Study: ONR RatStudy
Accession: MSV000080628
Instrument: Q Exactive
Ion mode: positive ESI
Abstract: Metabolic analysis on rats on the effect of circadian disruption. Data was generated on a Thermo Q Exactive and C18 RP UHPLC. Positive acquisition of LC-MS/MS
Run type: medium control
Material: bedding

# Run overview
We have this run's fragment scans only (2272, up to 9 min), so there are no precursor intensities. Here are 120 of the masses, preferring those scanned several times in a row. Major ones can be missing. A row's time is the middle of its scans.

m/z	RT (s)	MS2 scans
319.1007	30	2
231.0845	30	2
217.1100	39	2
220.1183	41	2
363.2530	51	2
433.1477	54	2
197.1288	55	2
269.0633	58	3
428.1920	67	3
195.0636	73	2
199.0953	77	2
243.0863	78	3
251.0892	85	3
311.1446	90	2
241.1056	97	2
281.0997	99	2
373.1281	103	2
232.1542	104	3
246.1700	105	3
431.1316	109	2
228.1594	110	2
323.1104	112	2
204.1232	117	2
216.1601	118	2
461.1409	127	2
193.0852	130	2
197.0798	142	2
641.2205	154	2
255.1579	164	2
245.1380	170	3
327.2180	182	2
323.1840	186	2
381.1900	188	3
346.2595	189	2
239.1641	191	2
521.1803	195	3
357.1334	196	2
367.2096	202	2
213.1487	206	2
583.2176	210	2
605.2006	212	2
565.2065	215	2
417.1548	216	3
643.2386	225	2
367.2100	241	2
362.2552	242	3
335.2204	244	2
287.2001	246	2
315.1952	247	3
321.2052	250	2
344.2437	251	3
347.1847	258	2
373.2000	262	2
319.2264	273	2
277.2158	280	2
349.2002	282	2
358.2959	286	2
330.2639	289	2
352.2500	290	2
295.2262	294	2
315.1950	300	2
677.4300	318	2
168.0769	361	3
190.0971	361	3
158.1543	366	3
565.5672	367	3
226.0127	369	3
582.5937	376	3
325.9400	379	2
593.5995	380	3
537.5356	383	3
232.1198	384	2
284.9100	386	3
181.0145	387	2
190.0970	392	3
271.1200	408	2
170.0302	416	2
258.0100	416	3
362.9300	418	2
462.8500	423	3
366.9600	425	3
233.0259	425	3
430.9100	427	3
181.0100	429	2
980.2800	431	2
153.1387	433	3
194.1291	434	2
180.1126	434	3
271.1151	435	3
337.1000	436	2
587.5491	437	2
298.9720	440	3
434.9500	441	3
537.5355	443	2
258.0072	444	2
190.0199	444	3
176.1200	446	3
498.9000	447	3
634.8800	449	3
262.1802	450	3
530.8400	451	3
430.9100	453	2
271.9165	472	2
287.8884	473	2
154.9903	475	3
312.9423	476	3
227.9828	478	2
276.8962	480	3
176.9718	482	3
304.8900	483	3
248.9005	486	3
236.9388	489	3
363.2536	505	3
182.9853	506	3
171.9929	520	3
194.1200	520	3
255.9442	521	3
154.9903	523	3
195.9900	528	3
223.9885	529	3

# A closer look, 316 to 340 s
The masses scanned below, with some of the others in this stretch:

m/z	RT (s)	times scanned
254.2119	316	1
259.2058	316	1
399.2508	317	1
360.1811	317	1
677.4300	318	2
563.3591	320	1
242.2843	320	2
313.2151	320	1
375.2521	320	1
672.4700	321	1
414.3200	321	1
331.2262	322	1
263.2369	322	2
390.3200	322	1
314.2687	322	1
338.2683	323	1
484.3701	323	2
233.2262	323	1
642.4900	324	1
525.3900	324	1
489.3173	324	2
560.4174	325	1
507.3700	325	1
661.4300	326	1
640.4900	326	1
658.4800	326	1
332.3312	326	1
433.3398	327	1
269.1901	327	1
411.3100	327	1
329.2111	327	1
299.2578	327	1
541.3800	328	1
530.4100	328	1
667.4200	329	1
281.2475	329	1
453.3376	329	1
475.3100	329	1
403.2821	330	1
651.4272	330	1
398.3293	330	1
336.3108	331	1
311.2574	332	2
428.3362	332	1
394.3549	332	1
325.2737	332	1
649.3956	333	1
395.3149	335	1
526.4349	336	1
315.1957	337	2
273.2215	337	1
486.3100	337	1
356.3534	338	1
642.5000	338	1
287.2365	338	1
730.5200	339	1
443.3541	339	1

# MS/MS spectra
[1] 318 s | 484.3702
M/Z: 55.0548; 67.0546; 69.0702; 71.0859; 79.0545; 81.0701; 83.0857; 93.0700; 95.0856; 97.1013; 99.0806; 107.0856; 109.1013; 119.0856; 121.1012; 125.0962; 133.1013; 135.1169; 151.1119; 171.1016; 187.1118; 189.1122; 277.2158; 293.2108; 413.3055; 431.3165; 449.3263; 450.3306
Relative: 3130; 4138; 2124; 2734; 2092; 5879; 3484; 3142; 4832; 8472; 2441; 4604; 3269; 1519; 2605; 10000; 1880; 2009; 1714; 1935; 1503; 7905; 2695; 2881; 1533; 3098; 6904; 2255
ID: By mass alone: 135.1169 C10H15+, 133.1013 C10H13+, 121.1012 C9H13+, 119.0856 C9H11+, 109.1013 C8H13+, 107.0856 C8H11+, 97.1013 C7H13+, 95.0856 C7H11+, 93.0700 C7H9+, 83.0857 C6H11+, 81.0701 C6H9+, 79.0545 C6H7+, 71.0859 C5H11+, 69.0702 C5H9+, 67.0546 C5H7+, 55.0548 C4H7+. No confident formula. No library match.

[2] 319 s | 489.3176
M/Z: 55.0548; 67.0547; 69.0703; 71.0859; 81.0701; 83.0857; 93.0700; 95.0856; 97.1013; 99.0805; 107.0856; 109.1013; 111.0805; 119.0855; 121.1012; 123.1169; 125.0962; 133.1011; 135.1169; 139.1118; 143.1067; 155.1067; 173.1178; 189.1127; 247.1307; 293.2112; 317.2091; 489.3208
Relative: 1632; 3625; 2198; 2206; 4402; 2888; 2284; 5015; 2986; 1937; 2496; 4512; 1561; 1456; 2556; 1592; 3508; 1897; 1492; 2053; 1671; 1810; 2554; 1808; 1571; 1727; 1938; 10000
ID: By mass alone: 173.1178 C9H17O3+, 135.1169 C10H15+, 133.1011 C10H13+, 123.1169 C9H15+, 121.1012 C9H13+, 119.0855 C9H11+, 109.1013 C8H13+, 107.0856 C8H11+, 97.1013 C7H13+, 95.0856 C7H11+, 93.0700 C7H9+, 83.0857 C6H11+, 81.0701 C6H9+, 71.0859 C5H11+, 69.0703 C5H9+, 67.0547 C5H7+, 55.0548 C4H7+. Tentative formulas, best first: C24H45N2O8+, score 0.12. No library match.

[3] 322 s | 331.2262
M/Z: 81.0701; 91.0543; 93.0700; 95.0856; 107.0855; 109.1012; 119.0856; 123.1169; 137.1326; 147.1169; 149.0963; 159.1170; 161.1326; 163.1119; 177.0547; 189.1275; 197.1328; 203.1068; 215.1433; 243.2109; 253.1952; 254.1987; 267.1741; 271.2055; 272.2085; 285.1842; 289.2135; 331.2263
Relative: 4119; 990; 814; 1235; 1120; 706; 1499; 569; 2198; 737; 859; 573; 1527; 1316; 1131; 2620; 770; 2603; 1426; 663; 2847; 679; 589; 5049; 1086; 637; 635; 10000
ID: The ion is C21H31O3+. Likely class: Prenol lipids.
Peak assignments: 81.0701 = C6H9+; 91.0543 = C7H7+; 93.0700 = C7H9+; 95.0856 = C7H11+; 107.0855 = C8H11+; 109.1012 = C8H13+; 119.0856 = C9H11+; 123.1169 = C9H15+; 137.1326 = C10H17+; 147.1169 = C11H15+; 149.0963 = C10H13O+; 159.1170 = C12H15+; 161.1326 = C12H17+; 163.1119 = C11H15O+; 177.0547 = C10H9O3+; 189.1275 = C13H17O+; 197.1328 = C15H17+; 203.1068 = C13H15O2+; 215.1433 = C15H19O+; 243.2109 = C18H27+; 253.1952 = C19H25+; 267.1741 = C19H23O+; 271.2055 = C19H27O+; 285.1842 = C19H25O2+; 331.2263 = precursor

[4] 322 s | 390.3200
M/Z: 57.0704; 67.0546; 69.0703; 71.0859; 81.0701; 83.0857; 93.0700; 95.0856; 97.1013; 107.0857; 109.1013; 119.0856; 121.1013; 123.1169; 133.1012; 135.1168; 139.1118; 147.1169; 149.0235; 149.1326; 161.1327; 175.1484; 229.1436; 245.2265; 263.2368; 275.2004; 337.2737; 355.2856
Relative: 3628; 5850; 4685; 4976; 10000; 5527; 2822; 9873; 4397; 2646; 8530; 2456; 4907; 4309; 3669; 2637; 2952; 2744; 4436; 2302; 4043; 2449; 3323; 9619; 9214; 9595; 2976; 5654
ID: Likely the lipid MG 18:1;O (C21H40O5, [M+NH4]+).
Peak assignments: 57.0704 = C4H9+; 67.0546 = C5H7+; 69.0703 = C5H9+; 71.0859 = C5H11+; 81.0701 = C6H9+; 83.0857 = C6H11+; 93.0700 = C7H9+; 95.0856 = C7H11+; 97.1013 = C7H13+; 107.0857 = C8H11+; 109.1013 = C8H13+; 119.0856 = C9H11+; 121.1013 = C9H13+; 123.1169 = C9H15+; 133.1012 = C10H13+; 135.1168 = C10H15+; 139.1118 = C9H15O+; 147.1169 = C11H15+; 149.1326 = C11H17+; 161.1327 = C12H17+; 175.1484 = C13H19+; 245.2265 = C18H29+; 263.2368 = C18H31O+; 337.2737 = C21H37O3+; 355.2856 = C21H39O4+

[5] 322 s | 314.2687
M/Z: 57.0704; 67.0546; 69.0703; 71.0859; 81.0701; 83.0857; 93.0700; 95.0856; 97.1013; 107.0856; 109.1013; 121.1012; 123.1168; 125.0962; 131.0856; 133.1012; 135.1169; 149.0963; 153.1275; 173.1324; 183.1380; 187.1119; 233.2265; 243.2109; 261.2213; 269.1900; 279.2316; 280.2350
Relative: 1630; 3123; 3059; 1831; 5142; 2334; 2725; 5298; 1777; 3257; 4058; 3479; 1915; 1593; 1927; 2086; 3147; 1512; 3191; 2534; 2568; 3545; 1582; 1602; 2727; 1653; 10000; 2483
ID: Ion C18H36NO3+, likely [M+NH4]+ of C18H32O3; structure open.
Peak assignments: 57.0704 = C4H9+; 67.0546 = C5H7+; 69.0703 = C5H9+; 71.0859 = C5H11+; 81.0701 = C6H9+; 83.0857 = C6H11+; 93.0700 = C7H9+; 95.0856 = C7H11+; 97.1013 = C7H13+; 107.0856 = C8H11+; 109.1013 = C8H13+; 121.1012 = C9H13+; 123.1168 = C9H15+; 125.0962 = C8H13O+; 131.0856 = C10H11+; 133.1012 = C10H13+; 135.1169 = C10H15+; 149.0963 = C10H13O+; 153.1275 = C10H17O+; 183.1380 = C11H19O2+; 233.2265 = C17H29+; 243.2109 = C18H27+; 261.2213 = C18H29O+; 279.2316 = C18H31O2+

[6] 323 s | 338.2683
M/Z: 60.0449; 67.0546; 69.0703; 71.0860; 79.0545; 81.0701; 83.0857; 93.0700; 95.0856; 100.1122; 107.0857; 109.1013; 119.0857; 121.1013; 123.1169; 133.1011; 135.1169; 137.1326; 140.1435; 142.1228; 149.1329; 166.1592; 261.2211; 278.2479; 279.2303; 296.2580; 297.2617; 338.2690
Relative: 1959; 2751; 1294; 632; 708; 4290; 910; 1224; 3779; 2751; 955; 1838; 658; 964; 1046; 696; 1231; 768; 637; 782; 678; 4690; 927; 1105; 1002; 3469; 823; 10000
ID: The ion is C20H36NO3+.
Peak assignments: 60.0449 = C2H6NO+; 67.0546 = C5H7+; 69.0703 = C5H9+; 71.0860 = C5H11+; 79.0545 = C6H7+; 81.0701 = C6H9+; 83.0857 = C6H11+; 93.0700 = C7H9+; 95.0856 = C7H11+; 100.1122 = C6H14N+; 107.0857 = C8H11+; 109.1013 = C8H13+; 119.0857 = C9H11+; 121.1013 = C9H13+; 123.1169 = C9H15+; 133.1011 = C10H13+; 135.1169 = C10H15+; 137.1326 = C10H17+; 140.1435 = C9H18N+; 142.1228 = C8H16NO+; 149.1329 = C11H17+; 166.1592 = C11H20N+; 261.2211 = C18H29O+; 278.2479 = C18H32NO+; 279.2303 = C18H31O2+; 296.2580 = C18H34NO2+; 338.2690 = precursor

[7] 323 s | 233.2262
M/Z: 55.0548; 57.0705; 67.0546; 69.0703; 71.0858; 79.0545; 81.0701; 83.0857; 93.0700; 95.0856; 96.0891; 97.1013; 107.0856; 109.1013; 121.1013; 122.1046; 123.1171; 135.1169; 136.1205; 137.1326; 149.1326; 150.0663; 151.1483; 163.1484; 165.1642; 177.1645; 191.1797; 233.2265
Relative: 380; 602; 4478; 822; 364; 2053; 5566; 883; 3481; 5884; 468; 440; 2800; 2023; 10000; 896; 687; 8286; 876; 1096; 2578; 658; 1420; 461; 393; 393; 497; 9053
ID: The ion is C17H29+.
Peak assignments: 57.0705 = C4H9+; 67.0546 = C5H7+; 69.0703 = C5H9+; 79.0545 = C6H7+; 81.0701 = C6H9+; 83.0857 = C6H11+; 93.0700 = C7H9+; 95.0856 = C7H11+; 97.1013 = C7H13+; 107.0856 = C8H11+; 109.1013 = C8H13+; 121.1013 = C9H13+; 123.1171 = C9H15+; 135.1169 = C10H15+; 137.1326 = C10H17+; 149.1326 = C11H17+; 151.1483 = C11H19+; 163.1484 = C12H19+; 191.1797 = C14H23+; 233.2265 = precursor
Possible structures for C17H30O [M+H-H2O]+ (probability): heptadeca-7,9,12-trien-6-ol, CCCCC=CCC=CC=CC(O)CCCCC (0.10); C=CCCCCCC(O)C=CC=CCCCCC (in silico) (0.04); other (0.86)

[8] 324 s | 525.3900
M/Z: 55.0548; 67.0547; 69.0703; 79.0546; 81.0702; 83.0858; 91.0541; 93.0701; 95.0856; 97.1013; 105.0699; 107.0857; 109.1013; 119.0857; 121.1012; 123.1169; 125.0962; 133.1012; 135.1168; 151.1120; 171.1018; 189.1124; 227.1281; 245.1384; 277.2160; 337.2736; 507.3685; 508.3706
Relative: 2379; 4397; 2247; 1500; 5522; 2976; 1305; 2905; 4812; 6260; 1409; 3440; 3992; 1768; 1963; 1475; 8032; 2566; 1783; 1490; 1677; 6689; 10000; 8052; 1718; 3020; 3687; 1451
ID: By mass alone: 135.1168 C10H15+, 133.1012 C10H13+, 123.1169 C9H15+, 121.1012 C9H13+, 119.0857 C9H11+, 109.1013 C8H13+, 107.0857 C8H11+, 105.0699 C8H9+, 97.1013 C7H13+, 95.0856 C7H11+, 93.0701 C7H9+, 91.0541 C7H7+, 83.0858 C6H11+, 81.0702 C6H9+, 79.0546 C6H7+, 69.0703 C5H9+, 67.0547 C5H7+, 55.0548 C4H7+. Tentative formulas, best first: C29H53N2O6+, score 0.28. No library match.

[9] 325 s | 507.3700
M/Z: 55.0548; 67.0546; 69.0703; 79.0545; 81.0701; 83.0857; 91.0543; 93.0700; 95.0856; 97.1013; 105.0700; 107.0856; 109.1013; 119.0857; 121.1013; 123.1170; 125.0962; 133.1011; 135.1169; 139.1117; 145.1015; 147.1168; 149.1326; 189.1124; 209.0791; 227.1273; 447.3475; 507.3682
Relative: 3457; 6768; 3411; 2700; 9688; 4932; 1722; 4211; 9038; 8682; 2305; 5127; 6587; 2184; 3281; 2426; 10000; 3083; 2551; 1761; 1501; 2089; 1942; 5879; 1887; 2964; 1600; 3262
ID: Tentative composition C30H51O6+.
Peak assignments: 55.0548 = C4H7+; 67.0546 = C5H7+; 69.0703 = C5H9+; 79.0545 = C6H7+; 81.0701 = C6H9+; 83.0857 = C6H11+; 91.0543 = C7H7+; 93.0700 = C7H9+; 95.0856 = C7H11+; 97.1013 = C7H13+; 105.0700 = C8H9+; 107.0856 = C8H11+; 109.1013 = C8H13+; 119.0857 = C9H11+; 121.1013 = C9H13+; 123.1170 = C9H15+; 125.0962 = C8H13O+; 133.1011 = C10H13+; 135.1169 = C10H15+; 139.1117 = C9H15O+; 145.1015 = C11H13+; 147.1168 = C11H15+; 149.1326 = C11H17+; 189.1124 = C9H17O4+; 227.1273 = C12H19O4+; 447.3475 = C28H47O4+; 507.3682 = precursor

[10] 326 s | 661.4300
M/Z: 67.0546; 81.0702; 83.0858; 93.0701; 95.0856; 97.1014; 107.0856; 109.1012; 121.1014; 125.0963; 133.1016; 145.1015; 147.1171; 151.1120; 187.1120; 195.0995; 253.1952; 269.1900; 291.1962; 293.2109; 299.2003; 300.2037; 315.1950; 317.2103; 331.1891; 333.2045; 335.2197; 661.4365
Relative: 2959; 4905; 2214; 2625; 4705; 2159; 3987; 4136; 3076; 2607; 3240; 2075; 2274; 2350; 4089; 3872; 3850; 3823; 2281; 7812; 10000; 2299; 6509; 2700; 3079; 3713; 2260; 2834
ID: Tentative composition C38H61O9+.
Peak assignments: 67.0546 = C5H7+; 81.0702 = C6H9+; 83.0858 = C6H11+; 93.0701 = C7H9+; 95.0856 = C7H11+; 97.1014 = C7H13+; 107.0856 = C8H11+; 109.1012 = C8H13+; 121.1014 = C9H13+; 125.0963 = C8H13O+; 133.1016 = C10H13+; 145.1015 = C11H13+; 147.1171 = C11H15+; 151.1120 = C10H15O+; 187.1120 = C13H15O+; 253.1952 = C19H25+; 269.1900 = C19H25O+; 291.1962 = C18H27O3+; 293.2109 = C18H29O3+; 299.2003 = C20H27O2+; 315.1950 = C20H27O3+; 317.2103 = C20H29O3+; 331.1891 = C20H27O4+; 333.2045 = C20H29O4+; 661.4365 = precursor

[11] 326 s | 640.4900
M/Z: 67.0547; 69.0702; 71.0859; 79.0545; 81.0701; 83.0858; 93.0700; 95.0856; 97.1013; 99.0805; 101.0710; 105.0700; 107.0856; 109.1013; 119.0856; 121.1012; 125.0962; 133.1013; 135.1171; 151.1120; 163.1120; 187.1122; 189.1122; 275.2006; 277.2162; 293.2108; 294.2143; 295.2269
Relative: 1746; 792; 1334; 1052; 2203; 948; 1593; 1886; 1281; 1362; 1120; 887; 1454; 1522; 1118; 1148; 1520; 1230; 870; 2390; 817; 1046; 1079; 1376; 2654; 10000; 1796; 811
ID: By mass alone: 135.1171 C10H15+, 133.1013 C10H13+, 121.1012 C9H13+, 119.0856 C9H11+, 109.1013 C8H13+, 107.0856 C8H11+, 105.0700 C8H9+, 101.0710 C4H9N2O+, 97.1013 C7H13+, 95.0856 C7H11+, 93.0700 C7H9+, 83.0858 C6H11+, 81.0701 C6H9+, 79.0545 C6H7+, 71.0859 C5H11+, 69.0702 C5H9+, 67.0547 C5H7+. No confident formula. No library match.

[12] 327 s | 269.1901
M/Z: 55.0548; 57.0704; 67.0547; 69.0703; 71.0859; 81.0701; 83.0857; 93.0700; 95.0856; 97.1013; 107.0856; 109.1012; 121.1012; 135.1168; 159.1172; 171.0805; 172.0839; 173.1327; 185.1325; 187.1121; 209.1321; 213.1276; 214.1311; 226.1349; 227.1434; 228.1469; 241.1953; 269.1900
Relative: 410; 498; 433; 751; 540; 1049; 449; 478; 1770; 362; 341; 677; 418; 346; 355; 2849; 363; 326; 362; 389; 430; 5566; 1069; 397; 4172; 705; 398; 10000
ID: The ion is C19H25O+.
Peak assignments: 55.0548 = C4H7+; 57.0704 = C4H9+; 67.0547 = C5H7+; 69.0703 = C5H9+; 71.0859 = C5H11+; 81.0701 = C6H9+; 83.0857 = C6H11+; 93.0700 = C7H9+; 95.0856 = C7H11+; 97.1013 = C7H13+; 107.0856 = C8H11+; 109.1012 = C8H13+; 121.1012 = C9H13+; 135.1168 = C10H15+; 159.1172 = C12H15+; 171.0805 = C12H11O+; 173.1327 = C13H17+; 185.1325 = C14H17+; 187.1121 = C13H15O+; 209.1321 = C16H17+; 213.1276 = C15H17O+; 227.1434 = C16H19O+; 241.1953 = C18H25+; 269.1900 = precursor

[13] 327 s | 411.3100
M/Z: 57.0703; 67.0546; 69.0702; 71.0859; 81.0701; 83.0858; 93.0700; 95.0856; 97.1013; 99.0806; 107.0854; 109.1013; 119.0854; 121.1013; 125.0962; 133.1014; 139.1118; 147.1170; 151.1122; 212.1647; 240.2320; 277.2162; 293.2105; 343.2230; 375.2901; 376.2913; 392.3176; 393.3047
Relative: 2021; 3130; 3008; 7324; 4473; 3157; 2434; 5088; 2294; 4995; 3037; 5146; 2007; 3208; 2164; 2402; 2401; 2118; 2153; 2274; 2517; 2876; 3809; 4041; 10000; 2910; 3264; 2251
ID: Ion C24H43O5+, likely [M+H]+ of C24H42O5; structure open.
Peak assignments: 57.0703 = C4H9+; 67.0546 = C5H7+; 69.0702 = C5H9+; 71.0859 = C5H11+; 81.0701 = C6H9+; 83.0858 = C6H11+; 93.0700 = C7H9+; 95.0856 = C7H11+; 97.1013 = C7H13+; 99.0806 = C6H11O+; 107.0854 = C8H11+; 109.1013 = C8H13+; 119.0854 = C9H11+; 121.1013 = C9H13+; 125.0962 = C8H13O+; 133.1014 = C10H13+; 139.1118 = C9H15O+; 147.1170 = C11H15+; 151.1122 = C10H15O+; 277.2162 = C18H29O2+; 293.2105 = C18H29O3+; 375.2901 = C24H39O3+

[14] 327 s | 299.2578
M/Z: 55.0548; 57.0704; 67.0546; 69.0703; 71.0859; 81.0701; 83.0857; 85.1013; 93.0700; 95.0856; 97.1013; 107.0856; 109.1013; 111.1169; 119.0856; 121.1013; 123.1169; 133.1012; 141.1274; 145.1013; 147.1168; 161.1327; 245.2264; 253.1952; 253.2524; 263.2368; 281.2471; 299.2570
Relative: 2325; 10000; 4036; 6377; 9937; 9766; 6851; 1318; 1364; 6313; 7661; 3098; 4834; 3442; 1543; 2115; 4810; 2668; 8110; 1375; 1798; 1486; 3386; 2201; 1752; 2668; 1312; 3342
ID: Ion C18H35O3+, likely [M+H]+ of C18H34O3; structure open. Likely class: Fatty Acyls.
Peak assignments: 55.0548 = C4H7+; 57.0704 = C4H9+; 67.0546 = C5H7+; 69.0703 = C5H9+; 71.0859 = C5H11+; 81.0701 = C6H9+; 83.0857 = C6H11+; 85.1013 = C6H13+; 93.0700 = C7H9+; 95.0856 = C7H11+; 97.1013 = C7H13+; 107.0856 = C8H11+; 109.1013 = C8H13+; 111.1169 = C8H15+; 119.0856 = C9H11+; 121.1013 = C9H13+; 123.1169 = C9H15+; 133.1012 = C10H13+; 141.1274 = C9H17O+; 145.1013 = C11H13+; 147.1168 = C11H15+; 161.1327 = C12H17+; 245.2264 = C18H29+; 253.2524 = C17H33O+; 263.2368 = C18H31O+; 281.2471 = C18H33O2+; 299.2570 = precursor
Possible structures for C18H34O3 [M+H]+ (probability): 9-Oxooctadecanoic acid, CCCCCCCCCC(=O)CCCCCCCC(=O)O (0.46); 10-Oxooctadecanoic acid, CCCCCCCCC(=O)CCCCCCCCC(=O)O (0.05); FA 18:1+1O, CCCCCCCCC1OC1CCCCCCCC(=O)O (0.04); other (0.45)

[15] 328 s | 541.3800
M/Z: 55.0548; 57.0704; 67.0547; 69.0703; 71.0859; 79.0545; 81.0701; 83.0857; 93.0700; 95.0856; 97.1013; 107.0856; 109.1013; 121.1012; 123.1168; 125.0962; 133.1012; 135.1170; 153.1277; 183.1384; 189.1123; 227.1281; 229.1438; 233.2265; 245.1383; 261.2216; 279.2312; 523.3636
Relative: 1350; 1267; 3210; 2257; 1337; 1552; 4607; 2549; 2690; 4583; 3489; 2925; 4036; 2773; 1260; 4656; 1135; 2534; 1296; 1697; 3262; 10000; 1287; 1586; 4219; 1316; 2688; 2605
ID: By mass alone: 135.1170 C10H15+, 133.1012 C10H13+, 123.1168 C9H15+, 121.1012 C9H13+, 109.1013 C8H13+, 107.0856 C8H11+, 97.1013 C7H13+, 95.0856 C7H11+, 93.0700 C7H9+, 83.0857 C6H11+, 81.0701 C6H9+, 79.0545 C6H7+, 71.0859 C5H11+, 69.0703 C5H9+, 67.0547 C5H7+, 57.0704 C4H9+, 55.0548 C4H7+. No confident formula. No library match.

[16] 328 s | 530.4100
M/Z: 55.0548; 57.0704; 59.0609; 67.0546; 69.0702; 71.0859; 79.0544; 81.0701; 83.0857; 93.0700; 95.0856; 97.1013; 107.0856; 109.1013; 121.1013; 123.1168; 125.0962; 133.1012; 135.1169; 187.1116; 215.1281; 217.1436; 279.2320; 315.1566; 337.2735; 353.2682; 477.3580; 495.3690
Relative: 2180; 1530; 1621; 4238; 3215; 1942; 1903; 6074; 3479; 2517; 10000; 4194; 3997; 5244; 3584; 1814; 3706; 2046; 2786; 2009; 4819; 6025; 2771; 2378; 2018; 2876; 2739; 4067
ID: By mass alone: 135.1169 C10H15+, 133.1012 C10H13+, 123.1168 C9H15+, 121.1013 C9H13+, 109.1013 C8H13+, 107.0856 C8H11+, 97.1013 C7H13+, 95.0856 C7H11+, 93.0700 C7H9+, 83.0857 C6H11+, 81.0701 C6H9+, 79.0544 C6H7+, 71.0859 C5H11+, 69.0702 C5H9+, 67.0546 C5H7+, 59.0609 C2H7N2+, 57.0704 C4H9+, 55.0548 C4H7+. No confident formula. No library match.

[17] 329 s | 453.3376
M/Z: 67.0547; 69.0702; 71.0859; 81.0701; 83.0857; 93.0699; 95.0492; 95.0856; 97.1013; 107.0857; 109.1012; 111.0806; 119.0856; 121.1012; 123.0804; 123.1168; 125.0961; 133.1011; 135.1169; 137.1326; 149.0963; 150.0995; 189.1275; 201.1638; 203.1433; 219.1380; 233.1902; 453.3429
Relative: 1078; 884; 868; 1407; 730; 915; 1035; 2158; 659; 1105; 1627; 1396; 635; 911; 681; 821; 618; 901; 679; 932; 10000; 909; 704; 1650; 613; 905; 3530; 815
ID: The ion is C30H45O3+.
Peak assignments: 67.0547 = C5H7+; 69.0702 = C5H9+; 71.0859 = C5H11+; 81.0701 = C6H9+; 83.0857 = C6H11+; 93.0699 = C7H9+; 95.0492 = C6H7O+; 95.0856 = C7H11+; 97.1013 = C7H13+; 107.0857 = C8H11+; 109.1012 = C8H13+; 111.0806 = C7H11O+; 119.0856 = C9H11+; 121.1012 = C9H13+; 123.0804 = C8H11O+; 123.1168 = C9H15+; 125.0961 = C8H13O+; 133.1011 = C10H13+; 135.1169 = C10H15+; 137.1326 = C10H17+; 149.0963 = C10H13O+; 189.1275 = C13H17O+; 201.1638 = C15H21+; 203.1433 = C14H19O+; 219.1380 = C14H19O2+; 233.1902 = C16H25O+

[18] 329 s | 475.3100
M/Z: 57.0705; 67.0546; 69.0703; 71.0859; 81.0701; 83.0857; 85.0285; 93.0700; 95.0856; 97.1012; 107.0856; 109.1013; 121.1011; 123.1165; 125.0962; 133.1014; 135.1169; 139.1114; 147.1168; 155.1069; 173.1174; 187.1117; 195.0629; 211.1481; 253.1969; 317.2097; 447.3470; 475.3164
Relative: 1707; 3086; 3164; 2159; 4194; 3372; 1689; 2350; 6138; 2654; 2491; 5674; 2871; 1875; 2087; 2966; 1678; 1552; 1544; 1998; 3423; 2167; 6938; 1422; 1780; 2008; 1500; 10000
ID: By mass alone: 147.1168 C11H15+, 135.1169 C10H15+, 133.1014 C10H13+, 123.1165 C9H15+, 121.1011 C9H13+, 109.1013 C8H13+, 107.0856 C8H11+, 97.1012 C7H13+, 95.0856 C7H11+, 93.0700 C7H9+, 85.0285 C4H5O2+, 83.0857 C6H11+, 81.0701 C6H9+, 71.0859 C5H11+, 69.0703 C5H9+, 67.0546 C5H7+, 57.0705 C4H9+. No confident formula. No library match.

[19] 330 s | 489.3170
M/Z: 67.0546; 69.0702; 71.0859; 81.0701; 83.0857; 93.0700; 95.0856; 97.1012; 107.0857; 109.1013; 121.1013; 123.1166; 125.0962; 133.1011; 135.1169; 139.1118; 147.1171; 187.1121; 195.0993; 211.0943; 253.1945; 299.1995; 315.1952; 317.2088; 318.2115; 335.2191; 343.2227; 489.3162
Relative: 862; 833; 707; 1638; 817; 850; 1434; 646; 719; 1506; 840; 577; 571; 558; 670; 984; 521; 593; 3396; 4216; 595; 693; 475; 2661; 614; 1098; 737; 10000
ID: By mass alone: 147.1171 C11H15+, 135.1169 C10H15+, 133.1011 C10H13+, 123.1166 C9H15+, 121.1013 C9H13+, 109.1013 C8H13+, 107.0857 C8H11+, 97.1012 C7H13+, 95.0856 C7H11+, 93.0700 C7H9+, 83.0857 C6H11+, 81.0701 C6H9+, 71.0859 C5H11+, 69.0702 C5H9+, 67.0546 C5H7+. Tentative formulas, best first: C27H46NaO6+, score 0.11. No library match.

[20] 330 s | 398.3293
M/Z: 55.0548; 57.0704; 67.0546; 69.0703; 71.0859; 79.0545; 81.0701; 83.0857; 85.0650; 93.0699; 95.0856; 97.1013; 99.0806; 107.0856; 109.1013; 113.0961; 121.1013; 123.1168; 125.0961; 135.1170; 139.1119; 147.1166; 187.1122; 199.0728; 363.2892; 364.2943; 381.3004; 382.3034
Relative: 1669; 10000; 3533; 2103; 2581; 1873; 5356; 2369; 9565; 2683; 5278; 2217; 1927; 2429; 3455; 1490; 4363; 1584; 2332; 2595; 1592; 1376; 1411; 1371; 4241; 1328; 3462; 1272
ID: By mass alone: 147.1166 C11H15+, 135.1170 C10H15+, 123.1168 C9H15+, 121.1013 C9H13+, 109.1013 C8H13+, 107.0856 C8H11+, 97.1013 C7H13+, 95.0856 C7H11+, 93.0699 C7H9+, 83.0857 C6H11+, 81.0701 C6H9+, 79.0545 C6H7+, 71.0859 C5H11+, 69.0703 C5H9+, 67.0546 C5H7+, 57.0704 C4H9+, 55.0548 C4H7+. No confident formula. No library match.

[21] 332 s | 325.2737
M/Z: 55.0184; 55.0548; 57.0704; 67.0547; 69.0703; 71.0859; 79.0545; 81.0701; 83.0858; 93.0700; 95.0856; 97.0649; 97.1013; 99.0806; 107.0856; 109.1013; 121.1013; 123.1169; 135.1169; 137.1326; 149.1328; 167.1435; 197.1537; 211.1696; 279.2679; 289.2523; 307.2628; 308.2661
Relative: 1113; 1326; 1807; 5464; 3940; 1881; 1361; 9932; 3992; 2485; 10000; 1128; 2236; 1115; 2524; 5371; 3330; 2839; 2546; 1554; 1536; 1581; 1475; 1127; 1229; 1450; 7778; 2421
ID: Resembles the [M+H-H2O]+ spectrum of 8-hydroxy-8-(3-octyloxiran-2-yl)octanoic acid (CCCCCCCCC1OC1C(O)CCCCCCC(=O)O, m/z 297.2424); the precursor differs by +C2H4. Ion formula C20H37O3+. Suggests C2H4 more (chain two carbons longer, or two methyls). Treat the relationship as a lead only.
Peak assignments: 55.0548 = C4H7+; 57.0704 = C4H9+; 67.0547 = C5H7+; 69.0703 = C5H9+; 71.0859 = C5H11+; 79.0545 = C6H7+; 81.0701 = C6H9+; 83.0858 = C6H11+; 93.0700 = C7H9+; 95.0856 = C7H11+; 97.0649 = C6H9O+; 97.1013 = C7H13+; 107.0856 = C8H11+; 109.1013 = C8H13+; 121.1013 = C9H13+; 123.1169 = C9H15+; 135.1169 = C10H15+; 137.1326 = C10H17+; 149.1328 = C11H17+; 211.1696 = C13H23O2+; 279.2679 = C19H35O+; 289.2523 = C20H33O+; 307.2628 = C20H35O2+

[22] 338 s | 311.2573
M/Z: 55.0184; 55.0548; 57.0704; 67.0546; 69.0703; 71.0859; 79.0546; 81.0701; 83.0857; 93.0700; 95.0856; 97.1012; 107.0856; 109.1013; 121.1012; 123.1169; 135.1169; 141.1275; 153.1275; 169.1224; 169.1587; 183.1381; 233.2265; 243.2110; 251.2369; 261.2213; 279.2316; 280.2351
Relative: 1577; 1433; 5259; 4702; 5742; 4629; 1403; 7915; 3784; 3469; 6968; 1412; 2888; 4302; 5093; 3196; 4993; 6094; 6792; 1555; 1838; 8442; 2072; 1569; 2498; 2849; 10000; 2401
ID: The ion is C19H35O3+.
Peak assignments: 55.0184 = C3H3O+; 55.0548 = C4H7+; 57.0704 = C4H9+; 67.0546 = C5H7+; 69.0703 = C5H9+; 71.0859 = C5H11+; 79.0546 = C6H7+; 81.0701 = C6H9+; 83.0857 = C6H11+; 93.0700 = C7H9+; 95.0856 = C7H11+; 97.1012 = C7H13+; 107.0856 = C8H11+; 109.1013 = C8H13+; 121.1012 = C9H13+; 123.1169 = C9H15+; 135.1169 = C10H15+; 141.1275 = C9H17O+; 153.1275 = C10H17O+; 169.1224 = C10H17O2+; 169.1587 = C11H21O+; 183.1381 = C11H19O2+; 233.2265 = C17H29+; 243.2110 = C18H27+; 251.2369 = C17H31O+; 261.2213 = C18H29O+; 279.2316 = C18H31O2+

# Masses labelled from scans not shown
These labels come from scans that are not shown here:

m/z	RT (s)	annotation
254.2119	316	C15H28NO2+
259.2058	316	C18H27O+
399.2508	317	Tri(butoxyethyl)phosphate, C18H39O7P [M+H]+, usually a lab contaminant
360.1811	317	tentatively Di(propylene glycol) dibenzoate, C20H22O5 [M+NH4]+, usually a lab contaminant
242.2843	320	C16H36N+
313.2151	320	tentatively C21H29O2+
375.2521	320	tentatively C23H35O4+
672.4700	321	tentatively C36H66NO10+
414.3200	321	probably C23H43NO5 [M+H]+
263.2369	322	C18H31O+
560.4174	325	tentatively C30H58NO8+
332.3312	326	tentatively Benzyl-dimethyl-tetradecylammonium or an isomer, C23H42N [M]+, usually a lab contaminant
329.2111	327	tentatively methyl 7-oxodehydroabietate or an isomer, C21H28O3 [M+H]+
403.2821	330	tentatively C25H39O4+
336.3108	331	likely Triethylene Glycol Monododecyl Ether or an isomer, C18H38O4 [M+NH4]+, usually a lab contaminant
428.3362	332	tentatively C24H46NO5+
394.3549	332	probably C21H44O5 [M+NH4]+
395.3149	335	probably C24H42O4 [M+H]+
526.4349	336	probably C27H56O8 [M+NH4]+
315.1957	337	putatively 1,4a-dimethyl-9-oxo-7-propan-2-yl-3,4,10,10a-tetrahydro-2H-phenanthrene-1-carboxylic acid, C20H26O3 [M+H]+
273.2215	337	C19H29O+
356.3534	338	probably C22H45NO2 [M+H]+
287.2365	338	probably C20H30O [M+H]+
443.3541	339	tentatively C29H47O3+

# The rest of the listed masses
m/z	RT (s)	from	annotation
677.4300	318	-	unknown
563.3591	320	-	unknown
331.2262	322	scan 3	C21H31O3+
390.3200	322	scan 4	likely MG 18:1;O, C21H40O5 [M+NH4]+
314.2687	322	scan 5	probably C18H32O3 [M+NH4]+
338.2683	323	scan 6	C20H36NO3+
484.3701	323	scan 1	unknown
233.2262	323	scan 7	C17H29+
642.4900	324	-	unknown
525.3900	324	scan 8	unknown
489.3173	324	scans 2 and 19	unknown
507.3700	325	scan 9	tentatively C30H51O6+
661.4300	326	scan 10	tentatively C38H61O9+
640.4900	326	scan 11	unknown
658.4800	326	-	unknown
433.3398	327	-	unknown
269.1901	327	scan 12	C19H25O+
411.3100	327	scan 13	probably C24H42O5 [M+H]+
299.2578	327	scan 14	probably C18H34O3 [M+H]+
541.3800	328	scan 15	unknown
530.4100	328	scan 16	unknown
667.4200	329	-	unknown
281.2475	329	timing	probably [M+H-H2O]+ of the molecule that gives 299.2578 (C18H34O3)
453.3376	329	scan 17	C30H45O3+
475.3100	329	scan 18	unknown
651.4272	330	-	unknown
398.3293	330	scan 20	unknown
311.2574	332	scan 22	C19H35O3+
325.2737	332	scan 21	C20H37O3+
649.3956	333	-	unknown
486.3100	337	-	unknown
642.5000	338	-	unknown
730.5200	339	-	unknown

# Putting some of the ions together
- At 327 s, 2 masses probably come from one molecule, C18H34O3: 299.2578 [M+H]+ and 281.2475 [M+H-H2O]+.